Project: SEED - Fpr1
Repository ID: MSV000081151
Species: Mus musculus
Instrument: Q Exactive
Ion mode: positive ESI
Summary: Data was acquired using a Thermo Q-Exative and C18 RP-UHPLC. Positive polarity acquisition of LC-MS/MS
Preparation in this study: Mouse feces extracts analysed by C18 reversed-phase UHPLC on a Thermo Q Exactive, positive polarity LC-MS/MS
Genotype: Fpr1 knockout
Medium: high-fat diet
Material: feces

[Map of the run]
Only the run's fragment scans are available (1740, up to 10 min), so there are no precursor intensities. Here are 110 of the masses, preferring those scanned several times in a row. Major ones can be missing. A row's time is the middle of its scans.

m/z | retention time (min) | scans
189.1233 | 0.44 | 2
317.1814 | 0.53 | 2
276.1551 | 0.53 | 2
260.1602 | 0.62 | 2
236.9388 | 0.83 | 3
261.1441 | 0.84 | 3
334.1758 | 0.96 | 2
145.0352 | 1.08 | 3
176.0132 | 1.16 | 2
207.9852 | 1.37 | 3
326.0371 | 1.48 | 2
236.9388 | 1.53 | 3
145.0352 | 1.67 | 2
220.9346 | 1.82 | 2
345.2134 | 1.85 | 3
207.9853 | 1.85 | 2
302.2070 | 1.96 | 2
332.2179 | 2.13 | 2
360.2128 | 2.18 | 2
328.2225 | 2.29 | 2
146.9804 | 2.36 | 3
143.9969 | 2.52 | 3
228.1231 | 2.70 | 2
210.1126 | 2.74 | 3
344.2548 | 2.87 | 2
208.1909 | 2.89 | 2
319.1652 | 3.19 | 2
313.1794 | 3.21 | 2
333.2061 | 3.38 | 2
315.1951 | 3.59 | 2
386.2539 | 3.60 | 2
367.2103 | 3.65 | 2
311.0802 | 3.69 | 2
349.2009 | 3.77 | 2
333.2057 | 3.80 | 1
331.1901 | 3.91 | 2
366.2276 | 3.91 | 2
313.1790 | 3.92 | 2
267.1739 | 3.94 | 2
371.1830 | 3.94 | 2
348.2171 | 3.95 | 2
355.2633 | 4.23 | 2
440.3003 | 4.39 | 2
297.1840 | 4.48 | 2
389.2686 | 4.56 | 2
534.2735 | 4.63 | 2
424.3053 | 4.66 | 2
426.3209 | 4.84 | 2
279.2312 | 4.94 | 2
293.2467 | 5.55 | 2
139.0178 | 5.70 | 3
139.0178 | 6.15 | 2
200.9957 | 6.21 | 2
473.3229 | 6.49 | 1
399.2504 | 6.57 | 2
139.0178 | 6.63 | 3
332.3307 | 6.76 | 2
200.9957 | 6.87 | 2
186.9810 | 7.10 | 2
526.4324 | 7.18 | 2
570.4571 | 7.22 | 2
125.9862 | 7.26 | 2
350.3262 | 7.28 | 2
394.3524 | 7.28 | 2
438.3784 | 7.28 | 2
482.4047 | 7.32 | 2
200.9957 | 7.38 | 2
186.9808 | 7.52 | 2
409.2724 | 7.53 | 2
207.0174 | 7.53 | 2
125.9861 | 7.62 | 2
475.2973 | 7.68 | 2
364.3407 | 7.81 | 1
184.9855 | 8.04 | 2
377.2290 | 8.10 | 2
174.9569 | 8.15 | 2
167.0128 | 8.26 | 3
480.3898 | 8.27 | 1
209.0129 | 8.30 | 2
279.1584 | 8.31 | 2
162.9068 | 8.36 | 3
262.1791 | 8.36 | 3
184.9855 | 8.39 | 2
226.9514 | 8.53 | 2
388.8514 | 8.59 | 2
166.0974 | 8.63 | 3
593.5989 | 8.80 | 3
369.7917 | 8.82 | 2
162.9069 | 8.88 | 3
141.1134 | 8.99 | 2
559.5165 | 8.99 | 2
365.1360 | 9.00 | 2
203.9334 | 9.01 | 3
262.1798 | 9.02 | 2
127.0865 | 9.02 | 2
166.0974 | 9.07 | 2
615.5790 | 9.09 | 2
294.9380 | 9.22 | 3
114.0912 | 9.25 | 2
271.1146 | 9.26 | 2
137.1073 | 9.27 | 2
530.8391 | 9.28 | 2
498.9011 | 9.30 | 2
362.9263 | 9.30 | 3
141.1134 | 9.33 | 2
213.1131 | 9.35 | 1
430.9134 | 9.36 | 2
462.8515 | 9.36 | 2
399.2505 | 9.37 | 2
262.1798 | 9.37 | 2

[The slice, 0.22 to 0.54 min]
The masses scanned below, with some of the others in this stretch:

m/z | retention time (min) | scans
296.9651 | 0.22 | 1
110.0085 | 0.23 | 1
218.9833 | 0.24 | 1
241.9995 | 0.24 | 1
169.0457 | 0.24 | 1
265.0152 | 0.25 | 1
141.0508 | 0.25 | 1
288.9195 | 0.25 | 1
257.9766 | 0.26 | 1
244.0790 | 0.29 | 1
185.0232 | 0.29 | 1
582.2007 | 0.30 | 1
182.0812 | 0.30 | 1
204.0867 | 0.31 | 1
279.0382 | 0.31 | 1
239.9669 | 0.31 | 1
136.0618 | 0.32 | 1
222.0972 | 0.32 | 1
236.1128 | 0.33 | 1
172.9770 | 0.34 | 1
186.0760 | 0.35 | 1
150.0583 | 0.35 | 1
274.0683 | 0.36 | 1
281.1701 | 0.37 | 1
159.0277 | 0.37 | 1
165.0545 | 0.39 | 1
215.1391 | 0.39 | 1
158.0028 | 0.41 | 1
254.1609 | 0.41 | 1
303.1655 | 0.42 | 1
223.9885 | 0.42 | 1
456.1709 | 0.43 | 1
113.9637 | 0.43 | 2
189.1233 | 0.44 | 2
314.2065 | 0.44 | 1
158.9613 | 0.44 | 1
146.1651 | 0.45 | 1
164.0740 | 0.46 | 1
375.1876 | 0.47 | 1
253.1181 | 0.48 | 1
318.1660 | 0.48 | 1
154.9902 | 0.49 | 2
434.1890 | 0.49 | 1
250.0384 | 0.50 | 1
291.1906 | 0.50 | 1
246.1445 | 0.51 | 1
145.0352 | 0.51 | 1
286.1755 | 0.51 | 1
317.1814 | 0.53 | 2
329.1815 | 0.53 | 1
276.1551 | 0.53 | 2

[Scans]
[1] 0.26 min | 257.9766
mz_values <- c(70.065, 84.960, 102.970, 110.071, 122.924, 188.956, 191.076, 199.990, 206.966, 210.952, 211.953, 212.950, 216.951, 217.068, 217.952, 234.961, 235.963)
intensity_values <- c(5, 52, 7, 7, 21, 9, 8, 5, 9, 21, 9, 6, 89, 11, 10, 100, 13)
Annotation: Likely inorganic or metal-containing ion.

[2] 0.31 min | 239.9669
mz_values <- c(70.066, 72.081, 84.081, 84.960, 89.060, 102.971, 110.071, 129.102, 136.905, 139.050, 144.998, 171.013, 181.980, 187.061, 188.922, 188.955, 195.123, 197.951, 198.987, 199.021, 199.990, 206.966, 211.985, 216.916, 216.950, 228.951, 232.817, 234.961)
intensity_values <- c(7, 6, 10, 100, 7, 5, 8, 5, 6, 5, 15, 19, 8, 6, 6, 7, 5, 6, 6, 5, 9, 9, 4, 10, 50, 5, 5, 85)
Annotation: Likely inorganic or metal-containing ion.

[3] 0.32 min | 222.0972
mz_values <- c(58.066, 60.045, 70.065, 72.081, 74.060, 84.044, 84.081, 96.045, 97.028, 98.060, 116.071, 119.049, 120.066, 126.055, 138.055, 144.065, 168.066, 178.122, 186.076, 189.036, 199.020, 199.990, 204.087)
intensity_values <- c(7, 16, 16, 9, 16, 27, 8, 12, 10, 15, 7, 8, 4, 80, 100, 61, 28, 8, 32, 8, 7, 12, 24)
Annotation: [M+H]+ of C8H15NO6; probably N-acetylglucosamine, CC(=O)NC1C(O)OC(CO)C(O)C1O or a near isomer. Class: Organooxygen compounds.
Fragment ions:
204.087 C8H14NO5+
186.076 C8H12NO4+
168.066 C8H10NO3+
144.065 C6H10NO3+
138.055 C7H8NO2+
126.055 C6H8NO2+
120.066 C4H10NO3+
116.071 C5H10NO2+
98.060 C5H8NO+
97.028 C5H5O2+
96.045 C5H6NO+
84.081 C5H10N+
84.044 C4H6NO+
74.060 C3H8NO+
72.081 C4H10N+
70.065 C4H8N+
60.045 C2H6NO+
58.066 C3H8N+

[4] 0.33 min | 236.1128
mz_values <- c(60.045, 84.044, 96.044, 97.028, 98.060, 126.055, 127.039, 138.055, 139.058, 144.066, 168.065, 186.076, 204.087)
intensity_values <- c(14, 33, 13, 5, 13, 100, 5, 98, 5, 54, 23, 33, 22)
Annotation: [M+H]+ of C9H17NO6; probably Methyl 2-acetamido-2-deoxy-glucopyranoside, COC1OC(CO)C(O)C(O)C1NC(C)=O or a near isomer. Class: Organooxygen compounds.
Fragment ions:
204.087 C8H14NO5+
186.076 C8H12NO4+
168.065 C8H10NO3+
144.066 C6H10NO3+
138.055 C7H8NO2+
127.039 C6H7O3+
126.055 C6H8NO2+
98.060 C5H8NO+
97.028 C5H5O2+
96.044 C5H6NO+
84.044 C4H6NO+
60.045 C2H6NO+
Candidates for C9H17NO6 [M+H]+, with the chance of each:
Methyl 2-acetamido-2-deoxy-glucopyranoside, COC1OC(CO)C(O)C(O)C1NC(C)=O (30%)
COC1OC(CO)C(O)C(NC(C)=O)C1O (4%)
COC1OC(C(O)CO)C(O)C1NC(C)=O (3%)
something else (63%)

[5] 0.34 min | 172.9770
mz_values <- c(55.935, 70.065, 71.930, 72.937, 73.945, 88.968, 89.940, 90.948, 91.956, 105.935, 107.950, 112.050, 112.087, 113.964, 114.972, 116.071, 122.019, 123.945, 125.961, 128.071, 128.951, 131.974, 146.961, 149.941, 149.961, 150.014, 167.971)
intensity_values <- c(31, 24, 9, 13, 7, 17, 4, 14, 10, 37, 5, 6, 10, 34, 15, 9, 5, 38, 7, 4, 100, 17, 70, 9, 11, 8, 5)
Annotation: Likely inorganic or metal-containing ion.

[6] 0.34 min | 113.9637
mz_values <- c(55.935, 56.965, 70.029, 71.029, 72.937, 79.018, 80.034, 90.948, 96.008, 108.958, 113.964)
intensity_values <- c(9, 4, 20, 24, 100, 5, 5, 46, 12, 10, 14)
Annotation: Likely iron adduct ion: FeC2H4NO+.

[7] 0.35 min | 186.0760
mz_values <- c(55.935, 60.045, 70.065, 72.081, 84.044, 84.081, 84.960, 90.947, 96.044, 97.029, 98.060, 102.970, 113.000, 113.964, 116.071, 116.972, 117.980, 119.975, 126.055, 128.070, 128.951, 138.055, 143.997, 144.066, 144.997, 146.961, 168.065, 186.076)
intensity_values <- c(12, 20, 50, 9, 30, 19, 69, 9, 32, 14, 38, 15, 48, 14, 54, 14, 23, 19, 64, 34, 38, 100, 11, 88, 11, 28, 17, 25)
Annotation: Comes out with scan 3, and the two masses fit one molecule, C8H15NO6, as [M+H]+ there and [M+H-2H2O]+ here. The ion is then C8H12NO4+.
Fragment ions:
186.076 precursor
168.065 C8H10NO3+
144.066 C6H10NO3+
138.055 C7H8NO2+
128.070 C6H10NO2+
126.055 C6H8NO2+
116.071 C5H10NO2+
98.060 C5H8NO+
97.029 C5H5O2+
96.044 C5H6NO+
84.081 C5H10N+
84.044 C4H6NO+
72.081 C4H10N+
70.065 C4H8N+
60.045 C2H6NO+

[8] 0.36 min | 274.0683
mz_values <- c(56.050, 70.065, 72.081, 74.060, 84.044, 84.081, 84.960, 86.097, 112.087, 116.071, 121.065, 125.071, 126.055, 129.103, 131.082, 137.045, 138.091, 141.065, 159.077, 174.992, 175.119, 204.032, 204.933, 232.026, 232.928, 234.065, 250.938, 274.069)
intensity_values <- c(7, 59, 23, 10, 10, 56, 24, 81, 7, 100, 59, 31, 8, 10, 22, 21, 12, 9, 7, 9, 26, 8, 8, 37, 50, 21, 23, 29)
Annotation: Comes out with scan 4, and the two masses fit one molecule, C9H17NO6, as [M+H]+ there and [M+K]+ here. The ion is then C9H17KNO6+.
Fragment ions:
274.069 precursor
138.091 C8H12NO+
137.045 C4H9O5+
126.055 C6H8NO2+
121.065 C8H9O+
116.071 C5H10NO2+
86.097 C5H12N+
84.081 C5H10N+
84.044 C4H6NO+
74.060 C3H8NO+
72.081 C4H10N+
70.065 C4H8N+
56.050 C3H6N+

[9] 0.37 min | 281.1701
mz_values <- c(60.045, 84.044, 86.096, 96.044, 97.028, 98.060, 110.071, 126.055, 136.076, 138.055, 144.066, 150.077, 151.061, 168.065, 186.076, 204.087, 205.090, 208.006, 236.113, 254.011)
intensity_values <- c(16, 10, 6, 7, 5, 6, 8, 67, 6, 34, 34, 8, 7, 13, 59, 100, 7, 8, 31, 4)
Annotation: Tentative composition C11H25N2O6+.
Fragment ions:
236.113 C9H18NO6+
204.087 C8H14NO5+
186.076 C8H12NO4+
168.065 C8H10NO3+
144.066 C6H10NO3+
138.055 C7H8NO2+
136.076 C8H10NO+
126.055 C6H8NO2+
98.060 C5H8NO+
97.028 C5H5O2+
96.044 C5H6NO+
86.096 C5H12N+
84.044 C4H6NO+
60.045 C2H6NO+
Candidates for C11H21NO6 [M+NH4]+, with the chance of each:
CC(=O)NC1C(OC(C)C)OC(CO)C(O)C1O (23%)
CCCOC1OC(CO)C(O)C(O)C1NC(C)=O (9%)
something else (68%)

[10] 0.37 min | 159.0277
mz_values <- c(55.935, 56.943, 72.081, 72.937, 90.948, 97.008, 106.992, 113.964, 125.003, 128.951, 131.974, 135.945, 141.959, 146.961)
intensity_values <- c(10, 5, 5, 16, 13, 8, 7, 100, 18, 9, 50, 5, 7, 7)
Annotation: Likely inorganic or metal-containing ion.

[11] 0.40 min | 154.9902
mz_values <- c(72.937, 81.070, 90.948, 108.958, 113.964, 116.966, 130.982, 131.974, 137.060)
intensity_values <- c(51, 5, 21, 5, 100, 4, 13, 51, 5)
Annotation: Likely inorganic or metal-containing ion.

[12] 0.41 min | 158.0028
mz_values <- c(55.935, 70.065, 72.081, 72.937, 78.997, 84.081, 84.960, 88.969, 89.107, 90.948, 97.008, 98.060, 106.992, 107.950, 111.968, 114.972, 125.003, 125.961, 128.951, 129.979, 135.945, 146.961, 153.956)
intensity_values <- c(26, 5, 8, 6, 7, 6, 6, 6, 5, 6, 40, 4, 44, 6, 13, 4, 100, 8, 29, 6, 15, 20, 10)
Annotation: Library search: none. No confident formula.

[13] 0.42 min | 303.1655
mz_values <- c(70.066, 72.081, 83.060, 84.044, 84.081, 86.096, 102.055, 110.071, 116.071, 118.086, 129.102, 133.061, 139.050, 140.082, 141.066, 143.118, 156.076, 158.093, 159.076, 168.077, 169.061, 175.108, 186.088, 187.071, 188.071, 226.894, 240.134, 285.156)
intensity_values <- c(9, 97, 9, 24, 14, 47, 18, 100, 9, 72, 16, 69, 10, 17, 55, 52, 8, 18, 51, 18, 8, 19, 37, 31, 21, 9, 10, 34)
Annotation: Tentative composition C12H23N4O5+.
Fragment ions:
285.156 C12H21N4O4+
240.134 C11H18N3O3+
188.071 C11H10NO2+
187.071 C7H11N2O4+
186.088 C7H12N3O3+
175.108 C7H15N2O3+
169.061 C7H9N2O3+
168.077 C7H10N3O2+
159.076 C6H11N2O3+
158.093 C6H12N3O2+
156.076 C6H10N3O2+
143.118 C7H15N2O+
141.066 C6H9N2O2+
140.082 C6H10N3O+
139.050 C6H7N2O2+
133.061 C4H9N2O3+
129.102 C6H13N2O+
118.086 C5H12NO2+
116.071 C5H10NO2+
110.071 C5H8N3+
102.055 C4H8NO2+
86.096 C5H12N+
84.081 C5H10N+
84.044 C4H6NO+
83.060 C4H7N2+
72.081 C4H10N+
70.066 C4H8N+

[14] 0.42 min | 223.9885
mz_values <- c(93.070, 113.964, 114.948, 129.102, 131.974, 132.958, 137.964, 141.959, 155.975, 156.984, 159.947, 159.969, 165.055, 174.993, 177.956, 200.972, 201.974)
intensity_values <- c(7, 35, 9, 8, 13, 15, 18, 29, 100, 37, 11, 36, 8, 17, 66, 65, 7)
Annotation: Likely inorganic or metal-containing ion.

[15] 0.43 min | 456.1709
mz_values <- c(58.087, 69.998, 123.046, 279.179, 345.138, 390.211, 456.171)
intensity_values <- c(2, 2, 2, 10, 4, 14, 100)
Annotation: C17H31N5NaO4S2+; most likely C17H31N5O4S2 as [M+Na]+. No structure assigned. This ion alone may not settle the call.
Fragment ions:
456.171 precursor
390.211 C17H29N5NaO4+
345.138 C12H26N4NaO2S2+
279.179 C12H24N4NaO2+

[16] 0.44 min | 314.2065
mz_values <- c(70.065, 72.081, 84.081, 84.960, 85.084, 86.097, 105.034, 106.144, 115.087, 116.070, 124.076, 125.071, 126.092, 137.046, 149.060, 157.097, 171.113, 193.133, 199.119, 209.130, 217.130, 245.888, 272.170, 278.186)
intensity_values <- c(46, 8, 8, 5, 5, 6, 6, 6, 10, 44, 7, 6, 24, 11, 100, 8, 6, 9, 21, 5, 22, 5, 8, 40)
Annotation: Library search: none. No confident formula. Neutral losses: 2 H2O to 278.186. By mass alone: 171.113 C8H15N2O2+, 157.097 C7H13N2O2+, 126.092 C7H12NO+, 125.071 C6H9N2O+, 124.076 C7H10NO+, 116.070 C5H10NO2+, 115.087 C5H11N2O+, 86.097 C5H12N+, 84.081 C5H10N+, 72.081 C4H10N+, 70.065 C4H8N+. Often a marker: 70.065 (proline immonium); isomers are possible.

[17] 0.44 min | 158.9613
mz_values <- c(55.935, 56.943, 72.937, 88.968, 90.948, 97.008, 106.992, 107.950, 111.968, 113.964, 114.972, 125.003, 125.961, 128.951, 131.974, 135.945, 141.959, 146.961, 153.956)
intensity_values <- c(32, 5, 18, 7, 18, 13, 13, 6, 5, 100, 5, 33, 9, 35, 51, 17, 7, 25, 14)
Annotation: Likely salt cluster ion.

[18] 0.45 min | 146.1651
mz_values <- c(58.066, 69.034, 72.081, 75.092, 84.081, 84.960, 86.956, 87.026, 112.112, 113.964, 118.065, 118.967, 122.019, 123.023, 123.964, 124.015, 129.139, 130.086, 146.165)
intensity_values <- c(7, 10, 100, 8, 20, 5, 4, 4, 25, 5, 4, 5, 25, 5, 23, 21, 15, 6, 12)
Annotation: [M+H]+ of C7H19N3, probably spermidine, NCCCCNCCCN.

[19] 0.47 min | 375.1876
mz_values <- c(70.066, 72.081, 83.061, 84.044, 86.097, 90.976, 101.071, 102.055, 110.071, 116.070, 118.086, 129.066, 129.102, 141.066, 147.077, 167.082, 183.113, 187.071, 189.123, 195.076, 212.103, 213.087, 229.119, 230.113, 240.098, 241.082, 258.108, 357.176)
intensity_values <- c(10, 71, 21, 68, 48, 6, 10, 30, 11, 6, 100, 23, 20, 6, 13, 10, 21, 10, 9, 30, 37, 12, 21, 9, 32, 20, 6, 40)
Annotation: [M+H]+ of C15H26N4O7; a weak lead is Gln-Glu-Val, CC(C)C(NC(=O)C(CCC(=O)O)NC(=O)C(N)CCC(N)=O)C(=O)O or something close to it.
Fragment ions:
357.176 C15H25N4O6+
258.108 C10H16N3O5+
241.082 C10H13N2O5+
240.098 C10H14N3O4+
230.113 C9H16N3O4+
229.119 C10H17N2O4+
213.087 C9H13N2O4+
212.103 C9H14N3O3+
195.076 C9H11N2O3+
189.123 C8H17N2O3+
187.071 C7H11N2O4+
183.113 C9H15N2O2+
167.082 C8H11N2O2+
147.077 C5H11N2O3+
141.066 C6H9N2O2+
129.102 C6H13N2O+
129.066 C5H9N2O2+
118.086 C5H12NO2+
116.070 C5H10NO2+
110.071 C5H8N3+
102.055 C4H8NO2+
101.071 C4H9N2O+
86.097 C5H12N+
84.044 C4H6NO+
83.061 C4H7N2+
72.081 C4H10N+
70.066 C4H8N+
Candidates for C15H26N4O7 [M+H]+, with the chance of each:
Gln-Glu-Val, CC(C)C(NC(=O)C(CCC(=O)O)NC(=O)C(N)CCC(N)=O)C(=O)O (35%)
Glu-Gln-Val, CC(C)C(NC(=O)C(CCC(N)=O)NC(=O)C(N)CCC(=O)O)C(=O)O (9%)
something else (56%)

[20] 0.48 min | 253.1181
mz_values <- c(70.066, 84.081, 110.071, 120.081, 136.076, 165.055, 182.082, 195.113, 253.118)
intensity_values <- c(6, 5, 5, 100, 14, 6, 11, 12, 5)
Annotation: [M+H]+ of C12H16N2O4; a weak lead is H-Phe-Ser-OH, NC(Cc1ccccc1)C(=O)NC(CO)C(=O)O or something close to it. Class: Carboxylic acids and derivatives.
Fragment ions:
253.118 precursor
195.113 C10H15N2O2+
182.082 C9H12NO3+
165.055 C9H9O3+
136.076 C8H10NO+
120.081 C8H10N+
84.081 C5H10N+
70.066 C4H8N+
Candidates for C12H16N2O4 [M+H]+, with the chance of each:
H-Phe-Ser-OH, NC(Cc1ccccc1)C(=O)NC(CO)C(=O)O (40%)
CC(N)C(=O)NC(Cc1ccc(O)cc1)C(=O)O (7%)
something else (53%)

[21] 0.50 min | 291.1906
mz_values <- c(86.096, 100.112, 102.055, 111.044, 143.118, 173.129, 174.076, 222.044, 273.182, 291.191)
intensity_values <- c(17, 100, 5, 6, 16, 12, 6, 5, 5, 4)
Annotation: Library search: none. Candidate ion formulas, none certain: C13H27N2O5+, score 0.83. If right, neutral C13H26N2O5, [M+H]+. Assuming C13H27N2O5+: assigned ions: 174.076 C7H12NO4+, 173.129 C8H17N2O2+, 143.118 C7H15N2O+, 111.044 C6H7O2+, 102.055 C4H8NO2+, 100.112 C6H14N+, 86.096 C5H12N+.

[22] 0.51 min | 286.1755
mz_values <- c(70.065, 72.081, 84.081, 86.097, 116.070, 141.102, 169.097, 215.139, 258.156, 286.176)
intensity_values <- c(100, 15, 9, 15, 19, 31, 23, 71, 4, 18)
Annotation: [M+H]+ of C13H23N3O4; a weak lead is Ala-Pro-Val, CC(N)C(=O)N1CCCC1C(=O)NC(C(=O)O)C(C)C or something close to it.
Fragment ions:
286.176 precursor
215.139 C10H19N2O3+
169.097 C8H13N2O2+
141.102 C7H13N2O+
116.070 C5H10NO2+
86.097 C5H12N+
84.081 C5H10N+
72.081 C4H10N+
70.065 C4H8N+

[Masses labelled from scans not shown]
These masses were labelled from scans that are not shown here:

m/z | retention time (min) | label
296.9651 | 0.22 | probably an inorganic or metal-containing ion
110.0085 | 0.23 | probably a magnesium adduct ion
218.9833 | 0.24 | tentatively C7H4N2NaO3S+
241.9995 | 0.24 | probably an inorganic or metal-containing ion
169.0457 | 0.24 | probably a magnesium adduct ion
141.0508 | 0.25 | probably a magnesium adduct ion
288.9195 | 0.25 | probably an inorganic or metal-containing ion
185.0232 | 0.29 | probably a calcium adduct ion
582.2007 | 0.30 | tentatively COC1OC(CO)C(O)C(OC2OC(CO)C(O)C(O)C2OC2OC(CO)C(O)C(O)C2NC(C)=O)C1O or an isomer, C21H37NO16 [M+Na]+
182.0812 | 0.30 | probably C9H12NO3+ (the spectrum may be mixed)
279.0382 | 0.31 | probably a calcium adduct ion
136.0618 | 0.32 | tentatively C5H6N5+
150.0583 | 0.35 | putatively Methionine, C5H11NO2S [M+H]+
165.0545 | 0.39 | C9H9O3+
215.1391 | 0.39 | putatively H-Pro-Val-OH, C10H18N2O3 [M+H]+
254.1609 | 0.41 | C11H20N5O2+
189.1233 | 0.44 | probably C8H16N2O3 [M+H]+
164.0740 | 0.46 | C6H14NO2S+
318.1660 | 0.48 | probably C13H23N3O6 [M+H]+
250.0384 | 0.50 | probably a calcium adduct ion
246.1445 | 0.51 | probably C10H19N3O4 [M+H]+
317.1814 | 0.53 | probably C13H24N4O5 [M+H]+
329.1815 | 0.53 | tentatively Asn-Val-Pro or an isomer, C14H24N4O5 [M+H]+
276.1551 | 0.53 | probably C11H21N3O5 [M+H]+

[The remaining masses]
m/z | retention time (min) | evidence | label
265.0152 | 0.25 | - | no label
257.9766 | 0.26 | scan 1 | probably an inorganic or metal-containing ion
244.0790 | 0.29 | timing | probably [M+Na]+ of the molecule that gives 222.0972 (likely N-acetylglucosamine or an isomer)
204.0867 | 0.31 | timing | probably [M+H-H2O]+ of the molecule that gives 222.0972 (likely N-acetylglucosamine or an isomer)
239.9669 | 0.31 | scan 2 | probably an inorganic or metal-containing ion
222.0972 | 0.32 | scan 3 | likely N-acetylglucosamine or an isomer, C8H15NO6 [M+H]+
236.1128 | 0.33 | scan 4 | likely Methyl 2-acetamido-2-deoxy-glucopyranoside or an isomer, C9H17NO6 [M+H]+
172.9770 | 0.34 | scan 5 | probably an inorganic or metal-containing ion
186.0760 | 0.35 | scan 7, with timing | probably [M+H-2H2O]+ of the molecule that gives 222.0972 (likely N-acetylglucosamine or an isomer)
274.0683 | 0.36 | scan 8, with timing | probably [M+K]+ of the molecule that gives 236.1128 (likely Methyl 2-acetamido-2-deoxy-glucopyranoside or an isomer)
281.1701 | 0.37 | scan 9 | tentatively C11H25N2O6+
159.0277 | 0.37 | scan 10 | probably an inorganic or metal-containing ion
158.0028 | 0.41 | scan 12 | no label
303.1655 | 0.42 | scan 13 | tentatively C12H23N4O5+
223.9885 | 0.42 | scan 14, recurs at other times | probably an inorganic or metal-containing ion (perhaps background, or a peak's tail)
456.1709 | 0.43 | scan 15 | probably C17H31N5O4S2 [M+Na]+
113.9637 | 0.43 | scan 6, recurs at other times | probably an iron adduct ion (perhaps background, or a peak's tail)
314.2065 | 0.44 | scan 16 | no label
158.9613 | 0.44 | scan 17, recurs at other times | probably a salt cluster ion (perhaps background, or a peak's tail)
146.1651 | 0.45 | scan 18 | likely spermidine, C7H19N3 [M+H]+
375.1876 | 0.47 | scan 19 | tentatively Gln-Glu-Val or an isomer, C15H26N4O7 [M+H]+
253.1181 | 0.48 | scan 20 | tentatively H-Phe-Ser-OH or an isomer, C12H16N2O4 [M+H]+
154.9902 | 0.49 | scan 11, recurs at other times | probably an inorganic or metal-containing ion (perhaps background, or a peak's tail)
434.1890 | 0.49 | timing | probably [M+H]+ of the molecule that gives 456.1709 (C17H31N5O4S2)
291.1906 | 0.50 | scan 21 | no label
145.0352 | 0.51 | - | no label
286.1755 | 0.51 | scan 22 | tentatively Ala-Pro-Val or an isomer, C13H23N3O4 [M+H]+

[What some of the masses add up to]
- At 0.32 min, 4 masses probably come from one molecule, likely N-acetylglucosamine or an isomer (C8H15NO6): 222.0972 [M+H]+, 244.0790 [M+Na]+, 204.0867 [M+H-H2O]+ and 186.0760 [M+H-2H2O]+.
- At 0.33 min, 2 masses probably come from one molecule, likely Methyl 2-acetamido-2-deoxy-glucopyranoside or an isomer (C9H17NO6): 236.1128 [M+H]+ and 274.0683 [M+K]+.
- At 0.43 min, 2 masses probably come from one molecule, C17H31N5O4S2: 456.1709 [M+Na]+ and 434.1890 [M+H]+.